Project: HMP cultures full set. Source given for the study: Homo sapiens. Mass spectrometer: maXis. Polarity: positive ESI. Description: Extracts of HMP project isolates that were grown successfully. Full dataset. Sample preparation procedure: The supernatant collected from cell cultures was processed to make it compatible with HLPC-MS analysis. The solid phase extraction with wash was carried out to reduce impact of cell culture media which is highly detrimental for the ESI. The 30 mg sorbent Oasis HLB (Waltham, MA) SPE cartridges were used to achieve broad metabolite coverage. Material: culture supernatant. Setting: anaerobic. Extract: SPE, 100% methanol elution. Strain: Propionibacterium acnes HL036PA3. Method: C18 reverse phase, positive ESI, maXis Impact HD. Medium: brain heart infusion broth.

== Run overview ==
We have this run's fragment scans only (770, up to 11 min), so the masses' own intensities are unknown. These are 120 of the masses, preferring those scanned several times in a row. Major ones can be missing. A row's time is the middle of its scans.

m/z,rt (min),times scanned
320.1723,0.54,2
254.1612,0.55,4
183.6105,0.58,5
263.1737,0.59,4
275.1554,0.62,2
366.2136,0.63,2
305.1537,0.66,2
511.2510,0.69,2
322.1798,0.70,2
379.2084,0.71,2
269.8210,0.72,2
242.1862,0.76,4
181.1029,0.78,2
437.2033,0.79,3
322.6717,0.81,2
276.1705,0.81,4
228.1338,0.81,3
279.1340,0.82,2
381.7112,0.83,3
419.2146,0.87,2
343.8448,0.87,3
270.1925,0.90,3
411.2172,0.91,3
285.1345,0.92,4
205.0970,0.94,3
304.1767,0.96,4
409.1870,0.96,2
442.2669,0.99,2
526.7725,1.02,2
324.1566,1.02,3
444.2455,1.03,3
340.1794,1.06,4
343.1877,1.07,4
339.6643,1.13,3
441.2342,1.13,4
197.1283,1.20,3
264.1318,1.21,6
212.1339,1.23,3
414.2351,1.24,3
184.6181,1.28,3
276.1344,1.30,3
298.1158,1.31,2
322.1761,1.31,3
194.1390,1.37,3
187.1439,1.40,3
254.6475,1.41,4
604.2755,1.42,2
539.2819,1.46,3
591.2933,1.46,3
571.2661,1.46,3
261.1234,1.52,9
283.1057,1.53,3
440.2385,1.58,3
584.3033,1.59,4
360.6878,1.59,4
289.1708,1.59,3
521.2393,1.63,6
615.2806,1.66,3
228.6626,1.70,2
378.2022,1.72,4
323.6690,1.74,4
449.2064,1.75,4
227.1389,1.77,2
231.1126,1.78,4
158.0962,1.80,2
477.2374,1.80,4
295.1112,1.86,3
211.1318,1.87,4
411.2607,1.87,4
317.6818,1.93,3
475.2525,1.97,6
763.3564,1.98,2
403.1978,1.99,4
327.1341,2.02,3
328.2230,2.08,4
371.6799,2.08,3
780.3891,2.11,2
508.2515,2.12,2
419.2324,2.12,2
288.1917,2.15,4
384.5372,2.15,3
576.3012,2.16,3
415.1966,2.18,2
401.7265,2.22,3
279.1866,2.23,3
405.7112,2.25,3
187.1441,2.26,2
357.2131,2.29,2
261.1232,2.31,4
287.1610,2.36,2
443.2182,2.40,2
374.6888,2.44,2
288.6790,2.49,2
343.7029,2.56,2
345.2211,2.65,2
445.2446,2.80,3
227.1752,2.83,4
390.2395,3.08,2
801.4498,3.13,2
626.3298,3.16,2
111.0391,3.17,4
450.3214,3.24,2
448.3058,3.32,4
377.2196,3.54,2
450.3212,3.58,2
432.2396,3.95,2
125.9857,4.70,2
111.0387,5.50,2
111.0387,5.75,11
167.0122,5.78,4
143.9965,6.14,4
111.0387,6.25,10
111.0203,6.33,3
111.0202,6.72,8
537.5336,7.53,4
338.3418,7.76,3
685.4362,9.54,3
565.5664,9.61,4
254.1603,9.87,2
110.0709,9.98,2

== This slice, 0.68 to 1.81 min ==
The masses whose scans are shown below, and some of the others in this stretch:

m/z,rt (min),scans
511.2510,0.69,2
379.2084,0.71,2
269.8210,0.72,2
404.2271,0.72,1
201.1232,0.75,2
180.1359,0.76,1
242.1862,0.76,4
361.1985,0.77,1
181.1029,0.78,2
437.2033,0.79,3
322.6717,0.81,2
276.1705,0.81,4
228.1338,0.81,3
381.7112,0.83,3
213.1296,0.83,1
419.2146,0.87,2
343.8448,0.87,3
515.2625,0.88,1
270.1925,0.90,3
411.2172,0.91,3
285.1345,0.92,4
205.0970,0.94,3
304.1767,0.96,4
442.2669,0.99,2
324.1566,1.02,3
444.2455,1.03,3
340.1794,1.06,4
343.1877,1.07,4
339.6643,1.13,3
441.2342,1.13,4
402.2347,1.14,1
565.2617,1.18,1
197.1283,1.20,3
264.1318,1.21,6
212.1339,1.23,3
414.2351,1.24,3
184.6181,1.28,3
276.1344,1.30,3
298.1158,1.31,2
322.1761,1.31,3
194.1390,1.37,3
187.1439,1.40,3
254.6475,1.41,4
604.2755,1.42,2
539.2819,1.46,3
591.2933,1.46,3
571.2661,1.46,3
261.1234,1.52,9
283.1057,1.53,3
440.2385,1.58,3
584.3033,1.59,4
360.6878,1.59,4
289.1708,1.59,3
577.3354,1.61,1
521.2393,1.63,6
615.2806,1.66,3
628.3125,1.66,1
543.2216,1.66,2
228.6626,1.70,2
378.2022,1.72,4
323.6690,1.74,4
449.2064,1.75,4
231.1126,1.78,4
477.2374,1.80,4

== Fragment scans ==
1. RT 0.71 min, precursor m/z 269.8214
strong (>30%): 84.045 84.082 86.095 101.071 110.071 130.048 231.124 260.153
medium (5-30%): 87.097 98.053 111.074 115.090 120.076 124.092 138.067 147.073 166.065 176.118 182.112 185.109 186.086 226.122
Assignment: No annotation.

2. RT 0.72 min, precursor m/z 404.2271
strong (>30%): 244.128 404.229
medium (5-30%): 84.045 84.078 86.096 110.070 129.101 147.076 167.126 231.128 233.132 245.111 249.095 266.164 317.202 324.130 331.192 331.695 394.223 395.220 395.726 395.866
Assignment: By mass alone: 147.076 C5H11N2O3+, 86.096 C5H12N+, 84.045 C4H6NO+.

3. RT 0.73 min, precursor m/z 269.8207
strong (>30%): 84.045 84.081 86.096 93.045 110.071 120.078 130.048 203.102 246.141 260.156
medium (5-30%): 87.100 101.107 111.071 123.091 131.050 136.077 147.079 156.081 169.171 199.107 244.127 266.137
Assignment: Not annotated.

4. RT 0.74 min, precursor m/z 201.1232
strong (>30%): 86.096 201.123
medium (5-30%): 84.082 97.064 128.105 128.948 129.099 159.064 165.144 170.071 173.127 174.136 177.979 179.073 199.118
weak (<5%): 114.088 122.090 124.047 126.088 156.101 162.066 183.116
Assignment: Ion C9H17N2O3+, likely [M+H]+ of C9H16N2O3; structure open.

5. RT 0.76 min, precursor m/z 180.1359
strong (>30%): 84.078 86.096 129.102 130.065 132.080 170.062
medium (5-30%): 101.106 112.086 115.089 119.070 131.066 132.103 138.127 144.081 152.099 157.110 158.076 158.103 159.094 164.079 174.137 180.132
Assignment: Ion formula probably C9H19NNaO+. This ion alone may not settle the call. Much of the strong signal is not assigned to this ion.

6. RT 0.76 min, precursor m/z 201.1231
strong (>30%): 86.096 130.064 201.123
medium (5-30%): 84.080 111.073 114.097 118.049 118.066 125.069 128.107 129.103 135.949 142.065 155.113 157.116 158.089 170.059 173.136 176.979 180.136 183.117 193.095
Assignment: Ion C9H17N2O3+, likely [M+H]+ of C9H16N2O3; structure open.
Possible structures for C9H16N2O3 [M+H]+ (probability):
- CC(C)CC1N=C(O)C(CO)N=C1O (0.21)
- not listed (0.79)
Fragment ions:
- m/z 84.080 C5H10N+
- m/z 86.096 C5H12N+
- m/z 118.049 C4H8NO3+
- m/z 128.107 C7H14NO+
- m/z 129.103 C6H13N2O+
- m/z 130.064 C9H8N+
- m/z 201.123 C9H17N2O3+ precursor

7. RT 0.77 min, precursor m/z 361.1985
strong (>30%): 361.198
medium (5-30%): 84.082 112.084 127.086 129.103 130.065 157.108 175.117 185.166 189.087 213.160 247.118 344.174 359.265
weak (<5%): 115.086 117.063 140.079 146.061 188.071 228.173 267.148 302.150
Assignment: Ion C17H25N6O3+, likely [M+H]+ of C17H24N6O3; structure open.
Possible structures for C17H24N6O3 [M+H]+ (probability):
- N=C(N)NCCCC(N)C(=O)NC(Cc1c[nH]c2ccccc12)C(=O)O (0.38)
- tryptophylarginine, NC(N)=NCCCC(NC(=O)C(N)Cc1c[nH]c2ccccc12)C(=O)O (0.14)
- NC(N)=NCCCC(N)C(=O)NC(Cc1cc2ccccc2[nH]1)C(=O)O (0.06)
- NC(N)=NCCCC(N)C(=O)OC(=O)C(N)Cc1c[nH]c2ccccc12 (0.04)
- not listed (0.38)
Fragment ions:
- m/z 115.086 C5H11N2O+
- m/z 127.086 C6H11N2O+
- m/z 129.103 C6H13N2O+
- m/z 130.065 C9H8N+
- m/z 146.061 C9H8NO+
- m/z 157.108 C6H13N4O+
- m/z 175.117 C6H15N4O2+
- m/z 188.071 C11H10NO2+
- m/z 189.087 C8H9N6+
- m/z 213.160 C11H21N2O2+
- m/z 247.118 C12H15N4O2+
- m/z 267.148 C15H17N5+•
- m/z 302.150 C16H20N3O3+
- m/z 361.198 C17H25N6O3+ precursor

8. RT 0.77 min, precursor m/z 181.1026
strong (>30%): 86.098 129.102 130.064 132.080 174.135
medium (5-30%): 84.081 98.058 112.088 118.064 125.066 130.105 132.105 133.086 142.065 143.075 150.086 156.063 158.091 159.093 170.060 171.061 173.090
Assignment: Not annotated.

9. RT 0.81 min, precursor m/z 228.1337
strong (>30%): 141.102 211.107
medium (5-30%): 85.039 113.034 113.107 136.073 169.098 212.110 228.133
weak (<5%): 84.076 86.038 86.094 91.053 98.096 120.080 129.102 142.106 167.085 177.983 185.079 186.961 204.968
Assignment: Ion C10H18N3O3+, likely [M+H]+ of C10H17N3O3; structure open.
Possible structures for C10H17N3O3 [M+H]+ (probability):
- Cordycedipeptide A, CCC(C)C1NC(=O)C(CC(N)=O)NC1=O (0.39)
- CC(C)CC1NC(=O)C(CC(N)=O)NC1=O (0.20)
- not listed (0.41)
Fragment ions:
- m/z 85.039 C3H5N2O+
- m/z 113.034 C4H5N2O2+
- m/z 113.107 C6H13N2+
- m/z 129.102 C6H13N2O+
- m/z 136.073 C3H10N3O3+
- m/z 141.102 C7H13N2O+
- m/z 211.107 C10H15N2O3+
- m/z 228.133 C10H18N3O3+ precursor

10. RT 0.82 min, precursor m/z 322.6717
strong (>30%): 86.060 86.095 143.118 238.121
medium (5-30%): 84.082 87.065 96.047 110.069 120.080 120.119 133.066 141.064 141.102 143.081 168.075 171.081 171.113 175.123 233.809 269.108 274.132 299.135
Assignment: By mass alone: 120.080 C8H10N+, 86.095 C5H12N+, 86.060 C4H8NO+.

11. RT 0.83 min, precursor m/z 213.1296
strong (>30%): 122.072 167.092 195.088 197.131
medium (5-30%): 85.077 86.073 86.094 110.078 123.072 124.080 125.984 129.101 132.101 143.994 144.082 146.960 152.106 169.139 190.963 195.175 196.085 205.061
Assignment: Losses from the precursor: CO2 to 169.139.

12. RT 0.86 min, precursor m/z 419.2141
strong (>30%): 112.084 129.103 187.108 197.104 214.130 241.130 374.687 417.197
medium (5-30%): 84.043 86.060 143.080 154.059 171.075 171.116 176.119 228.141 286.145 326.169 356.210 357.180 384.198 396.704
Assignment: By mass alone: 129.103 C6H13N2O+, 86.060 C4H8NO+.

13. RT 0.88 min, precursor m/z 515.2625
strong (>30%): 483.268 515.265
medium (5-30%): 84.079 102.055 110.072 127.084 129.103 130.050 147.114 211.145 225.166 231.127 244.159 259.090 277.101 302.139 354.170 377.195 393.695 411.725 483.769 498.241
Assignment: By mass alone: 130.050 C5H8NO3+, 129.103 C6H13N2O+, 102.055 C4H8NO2+.

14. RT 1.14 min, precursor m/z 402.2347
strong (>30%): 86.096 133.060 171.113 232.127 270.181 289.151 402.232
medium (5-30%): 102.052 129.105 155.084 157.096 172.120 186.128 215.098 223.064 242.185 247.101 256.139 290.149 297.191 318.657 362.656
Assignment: Ion C17H32N5O6+, likely [M+H]+ of C17H31N5O6; structure open.
Possible structures for C17H31N5O6 [M+H]+ (probability):
- CCC(C)C(N)C(=O)NCC(=O)NC(C(=O)NC(CC(N)=O)C(=O)O)C(C)C (in silico) (0.08)
- CC(C)CC(N)C(=O)NCC(=O)NC(C(=O)NC(CC(N)=O)C(=O)O)C(C)C (in silico) (0.06)
- not listed (0.86)
Fragment ions:
- m/z 86.096 C5H12N+
- m/z 133.060 C4H9N2O3+
- m/z 157.096 C7H13N2O2+
- m/z 171.113 C8H15N2O2+
- m/z 186.128 C13H16N+
- m/z 215.098 C4H15N4O6+
- m/z 232.127 C9H18N3O4+
- m/z 242.185 C12H24N3O2+
- m/z 247.101 C8H15N4O5+
- m/z 256.139 C10H18N5O3+
- m/z 270.181 C13H24N3O3+
- m/z 289.151 C11H21N4O5+
- m/z 290.149 C15H20N3O3+
- m/z 297.191 C14H25N4O3+
- m/z 402.232 C17H32N5O6+ precursor

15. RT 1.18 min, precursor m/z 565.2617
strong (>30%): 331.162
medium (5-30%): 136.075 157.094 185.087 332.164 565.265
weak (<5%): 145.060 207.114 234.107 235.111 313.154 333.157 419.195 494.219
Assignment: Ion C25H37N6O9+, likely [M+H]+ of C25H36N6O9; structure open.
Possible structures for C25H36N6O9 [M+H]+ (probability):
- CC(N)C(=O)NC(Cc1ccc(O)cc1)C(=O)N1CCCC1C(=O)NC(CO)C(=O)NCC(=O)NC(C)C(=O)O (in silico) (0.10)
- CC(NC(=O)CNC(=O)C(CO)NC(=O)C1CCCN1C(=O)C(C)NC(=O)C(N)Cc1ccc(O)cc1)C(=O)O (in silico) (0.03)
- not listed (0.87)
Fragment ions:
- m/z 136.075 C8H10NO+
- m/z 207.114 C11H15N2O2+
- m/z 313.154 C18H21N2O3+
- m/z 565.265 C25H37N6O9+ precursor

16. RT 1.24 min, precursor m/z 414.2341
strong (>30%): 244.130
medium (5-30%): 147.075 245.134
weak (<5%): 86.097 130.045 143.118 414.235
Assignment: Ion C18H32N5O6+, likely [M+H]+ of C18H31N5O6; structure open.
Possible structures for C18H31N5O6 [M+H]+ (probability):
- CCC(C)C(NC(=O)CN)C(=O)N1CCCC1C(=O)NC(CCC(N)=O)C(=O)O (in silico) (0.11)
- CC(C)CC(NC(=O)CN)C(=O)N1CCCC1C(=O)NC(CCC(N)=O)C(=O)O (in silico) (0.05)
- not listed (0.84)
Fragment ions:
- m/z 143.118 C7H15N2O+
- m/z 147.075 C5H11N2O3+
- m/z 244.130 C10H18N3O4+
- m/z 414.235 C18H32N5O6+ precursor

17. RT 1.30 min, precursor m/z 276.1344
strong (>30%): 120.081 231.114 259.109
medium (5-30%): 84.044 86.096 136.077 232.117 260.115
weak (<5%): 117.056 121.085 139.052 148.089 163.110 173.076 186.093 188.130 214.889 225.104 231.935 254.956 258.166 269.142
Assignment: The ion is C14H18N3O3+.
Fragment ions:
- m/z 84.044 C4H6NO+
- m/z 86.096 C5H12N+
- m/z 120.081 C8H10N+
- m/z 231.114 C13H15N2O2+
- m/z 259.109 C14H15N2O3+

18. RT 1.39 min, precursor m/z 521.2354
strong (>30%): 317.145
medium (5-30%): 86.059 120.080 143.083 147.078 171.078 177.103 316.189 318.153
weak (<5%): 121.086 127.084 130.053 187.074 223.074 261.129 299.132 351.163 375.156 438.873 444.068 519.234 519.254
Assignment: Ion C23H33N6O8+, likely [M+H]+ of C23H32N6O8; structure open.
Possible structures for C23H32N6O8 [M+H]+ (probability):
- NCC(=O)NC(Cc1ccccc1)C(=O)N1CC(O)CC1C(=O)NCC(=O)NC(CCC(N)=O)C(=O)O (in silico) (0.21)
- not listed (0.79)
Fragment ions:
- m/z 86.059 C4H8NO+
- m/z 120.080 C8H10N+
- m/z 147.078 C8H9N3+•
- m/z 177.103 C10H13N2O+
- m/z 223.074 C15H11O2+
- m/z 316.189 C19H26NO3+
- m/z 317.145 C12H21N4O6+

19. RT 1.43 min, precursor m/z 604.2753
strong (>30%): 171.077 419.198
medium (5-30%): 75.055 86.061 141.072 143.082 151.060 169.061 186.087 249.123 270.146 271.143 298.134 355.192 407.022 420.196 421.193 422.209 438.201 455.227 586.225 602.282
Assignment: Ion C24H42N7O9S+, likely [M+H]+ of C24H41N7O9S; structure open.
Possible structures for C24H41N7O9S [M+H]+ (probability):
- CSCCC(NC(=O)C(NC(=O)CNC(=O)C1CC(O)CN1C(=O)C(CCC(N)=O)NC(=O)CN)C(C)C)C(=O)O (in silico) (0.17)
- not listed (0.83)
Fragment ions:
- m/z 75.055 C2H7N2O+
- m/z 86.061 C4H8NO+
- m/z 143.082 C6H11N2O2+
- m/z 169.061 C7H9N2O3+
- m/z 171.077 C7H11N2O3+
- m/z 186.087 C7H12N3O3+
- m/z 249.123 C13H17N2O3+
- m/z 438.201 C16H32N5O7S+

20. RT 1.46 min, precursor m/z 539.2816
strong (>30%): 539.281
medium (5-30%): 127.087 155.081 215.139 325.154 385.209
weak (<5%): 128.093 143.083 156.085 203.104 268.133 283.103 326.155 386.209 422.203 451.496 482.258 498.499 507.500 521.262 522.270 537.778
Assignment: Ion C24H39N6O8+, likely [M+H]+ of C24H38N6O8; structure open. Class: Polypeptides.
Possible structures for C24H38N6O8 [M+H]+ (probability):
- CC(C)C(NC(=O)C1CCCN1C(=O)CNC(=O)C1CC(O)CN1C(=O)C1CCCN1C(=O)CN)C(=O)O (in silico) (0.20)
- not listed (0.80)
Fragment ions:
- m/z 127.087 C6H11N2O+
- m/z 155.081 C7H11N2O2+
- m/z 203.104 C9H11N6+
- m/z 215.139 C10H19N2O3+
- m/z 268.133 C17H18NO2+
- m/z 283.103 C11H15N4O5+
- m/z 386.209 C21H28N3O4+
- m/z 422.203 C19H28N5O6+
- m/z 482.258 C22H36N5O7+
- m/z 539.281 C24H39N6O8+ precursor

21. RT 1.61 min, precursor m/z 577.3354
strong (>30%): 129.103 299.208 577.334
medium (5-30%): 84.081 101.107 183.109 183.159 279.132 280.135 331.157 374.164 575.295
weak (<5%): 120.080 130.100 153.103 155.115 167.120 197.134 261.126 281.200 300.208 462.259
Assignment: By mass alone: 153.103 C8H13N2O+, 129.103 C6H13N2O+, 120.080 C8H10N+, 101.107 C5H13N2+, 84.081 C5H10N+.

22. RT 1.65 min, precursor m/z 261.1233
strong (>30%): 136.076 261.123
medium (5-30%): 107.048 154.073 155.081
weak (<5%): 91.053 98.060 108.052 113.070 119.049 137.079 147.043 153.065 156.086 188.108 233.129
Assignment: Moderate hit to cyclo(tyrosyl-prolyl), O=C1C(Cc2ccc(O)cc2)N=C(O)C2CCCN12; C14H16N2O3 as [M+H]+. The formula is firmer than the structure.
Fragment ions:
- m/z 91.053 C7H7+
- m/z 98.060 C5H8NO+
- m/z 107.048 C7H7O+
- m/z 113.070 C5H9N2O+
- m/z 119.049 C8H7O+
- m/z 136.076 C8H10NO+
- m/z 147.043 C9H7O2+
- m/z 153.065 C7H9N2O2+
- m/z 154.073 C7H10N2O2+•
- m/z 155.081 C7H11N2O2+
- m/z 233.129 C13H17N2O2+
- m/z 261.123 C14H17N2O3+ precursor

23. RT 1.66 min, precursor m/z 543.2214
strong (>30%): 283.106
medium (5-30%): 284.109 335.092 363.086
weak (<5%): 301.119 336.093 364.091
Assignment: This mass peaks at the same time as that of scan 18, and the two masses fit one molecule, C23H32N6O8, as [M+H]+ there and [M+Na]+ here. From this scan alone: The ion is C28H32N4NaO6+.
Fragment ions:
- m/z 335.092 C20H15O5+

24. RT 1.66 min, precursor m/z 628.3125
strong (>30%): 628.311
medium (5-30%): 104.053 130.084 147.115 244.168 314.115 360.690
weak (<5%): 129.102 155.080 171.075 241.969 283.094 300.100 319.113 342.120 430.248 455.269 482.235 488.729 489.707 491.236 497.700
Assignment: Ion C27H46N7O8S+, likely [M+H]+ of C27H45N7O8S; structure open. A better scan would help confirm this.
Possible structures for C27H45N7O8S [M+H]+ (probability):
- CSCCC(NC(=O)C(C)NC(=O)C1CCC(=O)N1)C(=O)NC(C)C(=O)N1CCCC1C(=O)NC(CCCCN)C(=O)O (in silico) (0.14)
- not listed (0.86)
Fragment ions:
- m/z 104.053 C4H10NS+
- m/z 129.102 C6H13N2O+
- m/z 147.115 C11H15+
- m/z 155.080 C7H11N2O2+
- m/z 171.075 C7H11N2O3+
- m/z 244.168 C16H22NO+
- m/z 628.311 C27H46N7O8S+ precursor

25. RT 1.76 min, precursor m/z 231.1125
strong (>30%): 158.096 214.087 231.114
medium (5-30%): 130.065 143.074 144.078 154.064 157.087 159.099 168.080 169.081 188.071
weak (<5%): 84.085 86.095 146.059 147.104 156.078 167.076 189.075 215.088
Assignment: C13H14N2O2, [M+H]+: Tetrahydroharman-3-carboxylic acid or an isomer (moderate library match). CC1NC(C(=O)O)Cc2c1[nH]c1ccccc21.
Fragment ions:
- m/z 130.065 C9H8N+
- m/z 146.059 C9H8NO+
- m/z 154.064 C11H8N+
- m/z 158.096 C11H12N+
- m/z 168.080 C12H10N+
- m/z 188.071 C11H10NO2+
- m/z 214.087 C13H12NO2+
- m/z 231.114 C13H15N2O2+ precursor

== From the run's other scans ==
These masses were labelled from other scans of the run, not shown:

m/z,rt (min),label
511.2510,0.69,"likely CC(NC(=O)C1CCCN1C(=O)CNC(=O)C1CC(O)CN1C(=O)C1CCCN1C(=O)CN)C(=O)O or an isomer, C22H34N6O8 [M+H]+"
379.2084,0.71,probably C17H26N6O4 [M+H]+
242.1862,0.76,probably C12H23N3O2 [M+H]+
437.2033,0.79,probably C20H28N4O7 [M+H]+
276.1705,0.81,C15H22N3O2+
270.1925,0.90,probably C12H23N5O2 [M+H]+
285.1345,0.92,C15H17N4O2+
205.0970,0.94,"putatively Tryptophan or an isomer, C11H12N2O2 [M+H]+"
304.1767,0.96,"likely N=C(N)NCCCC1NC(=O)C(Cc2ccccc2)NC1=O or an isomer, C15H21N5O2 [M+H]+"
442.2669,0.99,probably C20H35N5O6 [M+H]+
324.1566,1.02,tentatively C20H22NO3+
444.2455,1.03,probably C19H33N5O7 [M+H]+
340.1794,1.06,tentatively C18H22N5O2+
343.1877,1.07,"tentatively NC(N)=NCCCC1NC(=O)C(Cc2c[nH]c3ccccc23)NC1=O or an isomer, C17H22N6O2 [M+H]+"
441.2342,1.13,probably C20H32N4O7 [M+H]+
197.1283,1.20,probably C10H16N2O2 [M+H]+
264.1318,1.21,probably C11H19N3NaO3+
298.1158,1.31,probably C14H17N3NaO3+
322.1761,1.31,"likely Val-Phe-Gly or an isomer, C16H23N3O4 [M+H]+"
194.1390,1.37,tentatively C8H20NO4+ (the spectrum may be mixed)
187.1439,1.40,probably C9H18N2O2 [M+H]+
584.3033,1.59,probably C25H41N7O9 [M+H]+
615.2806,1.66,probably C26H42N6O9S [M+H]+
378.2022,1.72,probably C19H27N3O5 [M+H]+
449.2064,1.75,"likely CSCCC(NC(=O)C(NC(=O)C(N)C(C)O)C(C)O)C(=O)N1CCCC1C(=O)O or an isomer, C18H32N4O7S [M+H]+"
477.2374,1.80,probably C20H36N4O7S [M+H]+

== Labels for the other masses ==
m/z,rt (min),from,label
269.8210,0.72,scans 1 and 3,not assigned
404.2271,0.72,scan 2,not assigned
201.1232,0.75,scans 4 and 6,probably C9H16N2O3 [M+H]+
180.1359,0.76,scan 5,tentatively C9H19NNaO+ (the spectrum may be mixed)
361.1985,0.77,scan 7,probably C17H24N6O3 [M+H]+
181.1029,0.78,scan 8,not assigned
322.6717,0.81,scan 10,not assigned
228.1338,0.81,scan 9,probably C10H17N3O3 [M+H]+
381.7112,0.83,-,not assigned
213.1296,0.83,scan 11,not assigned
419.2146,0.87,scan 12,not assigned
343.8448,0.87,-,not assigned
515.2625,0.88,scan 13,not assigned
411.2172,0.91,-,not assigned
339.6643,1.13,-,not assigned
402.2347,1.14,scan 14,probably C17H31N5O6 [M+H]+
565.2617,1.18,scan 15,probably C25H36N6O9 [M+H]+
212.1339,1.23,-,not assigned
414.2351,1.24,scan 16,probably C18H31N5O6 [M+H]+
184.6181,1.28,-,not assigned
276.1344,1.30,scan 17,C14H18N3O3+
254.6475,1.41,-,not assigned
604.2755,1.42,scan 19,probably C24H41N7O9S [M+H]+
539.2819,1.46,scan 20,probably C24H38N6O8 [M+H]+
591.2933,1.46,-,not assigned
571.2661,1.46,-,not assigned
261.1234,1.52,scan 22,"tentatively cyclo(tyrosyl-prolyl) or an isomer, C14H16N2O3 [M+H]+"
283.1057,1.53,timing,probably [M+Na]+ of the molecule that gives 261.1234 (tentatively cyclo(tyrosyl-prolyl) or an isomer)
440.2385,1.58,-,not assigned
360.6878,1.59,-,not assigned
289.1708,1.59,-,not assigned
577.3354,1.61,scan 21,not assigned
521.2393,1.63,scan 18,probably C23H32N6O8 [M+H]+
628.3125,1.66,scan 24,probably C27H45N7O8S [M+H]+
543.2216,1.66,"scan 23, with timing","C28H32N4NaO6+, though it may just be [M+Na]+ of the molecule that gives 521.2393 (C23H32N6O8)"
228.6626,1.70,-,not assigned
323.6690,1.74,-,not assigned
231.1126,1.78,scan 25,"tentatively Tetrahydroharman-3-carboxylic acid or an isomer, C13H14N2O2 [M+H]+"

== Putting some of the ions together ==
- At 1.52 min, 2 masses probably come from one molecule, tentatively cyclo(tyrosyl-prolyl) or an isomer (C14H16N2O3): 261.1234 [M+H]+ and 283.1057 [M+Na]+.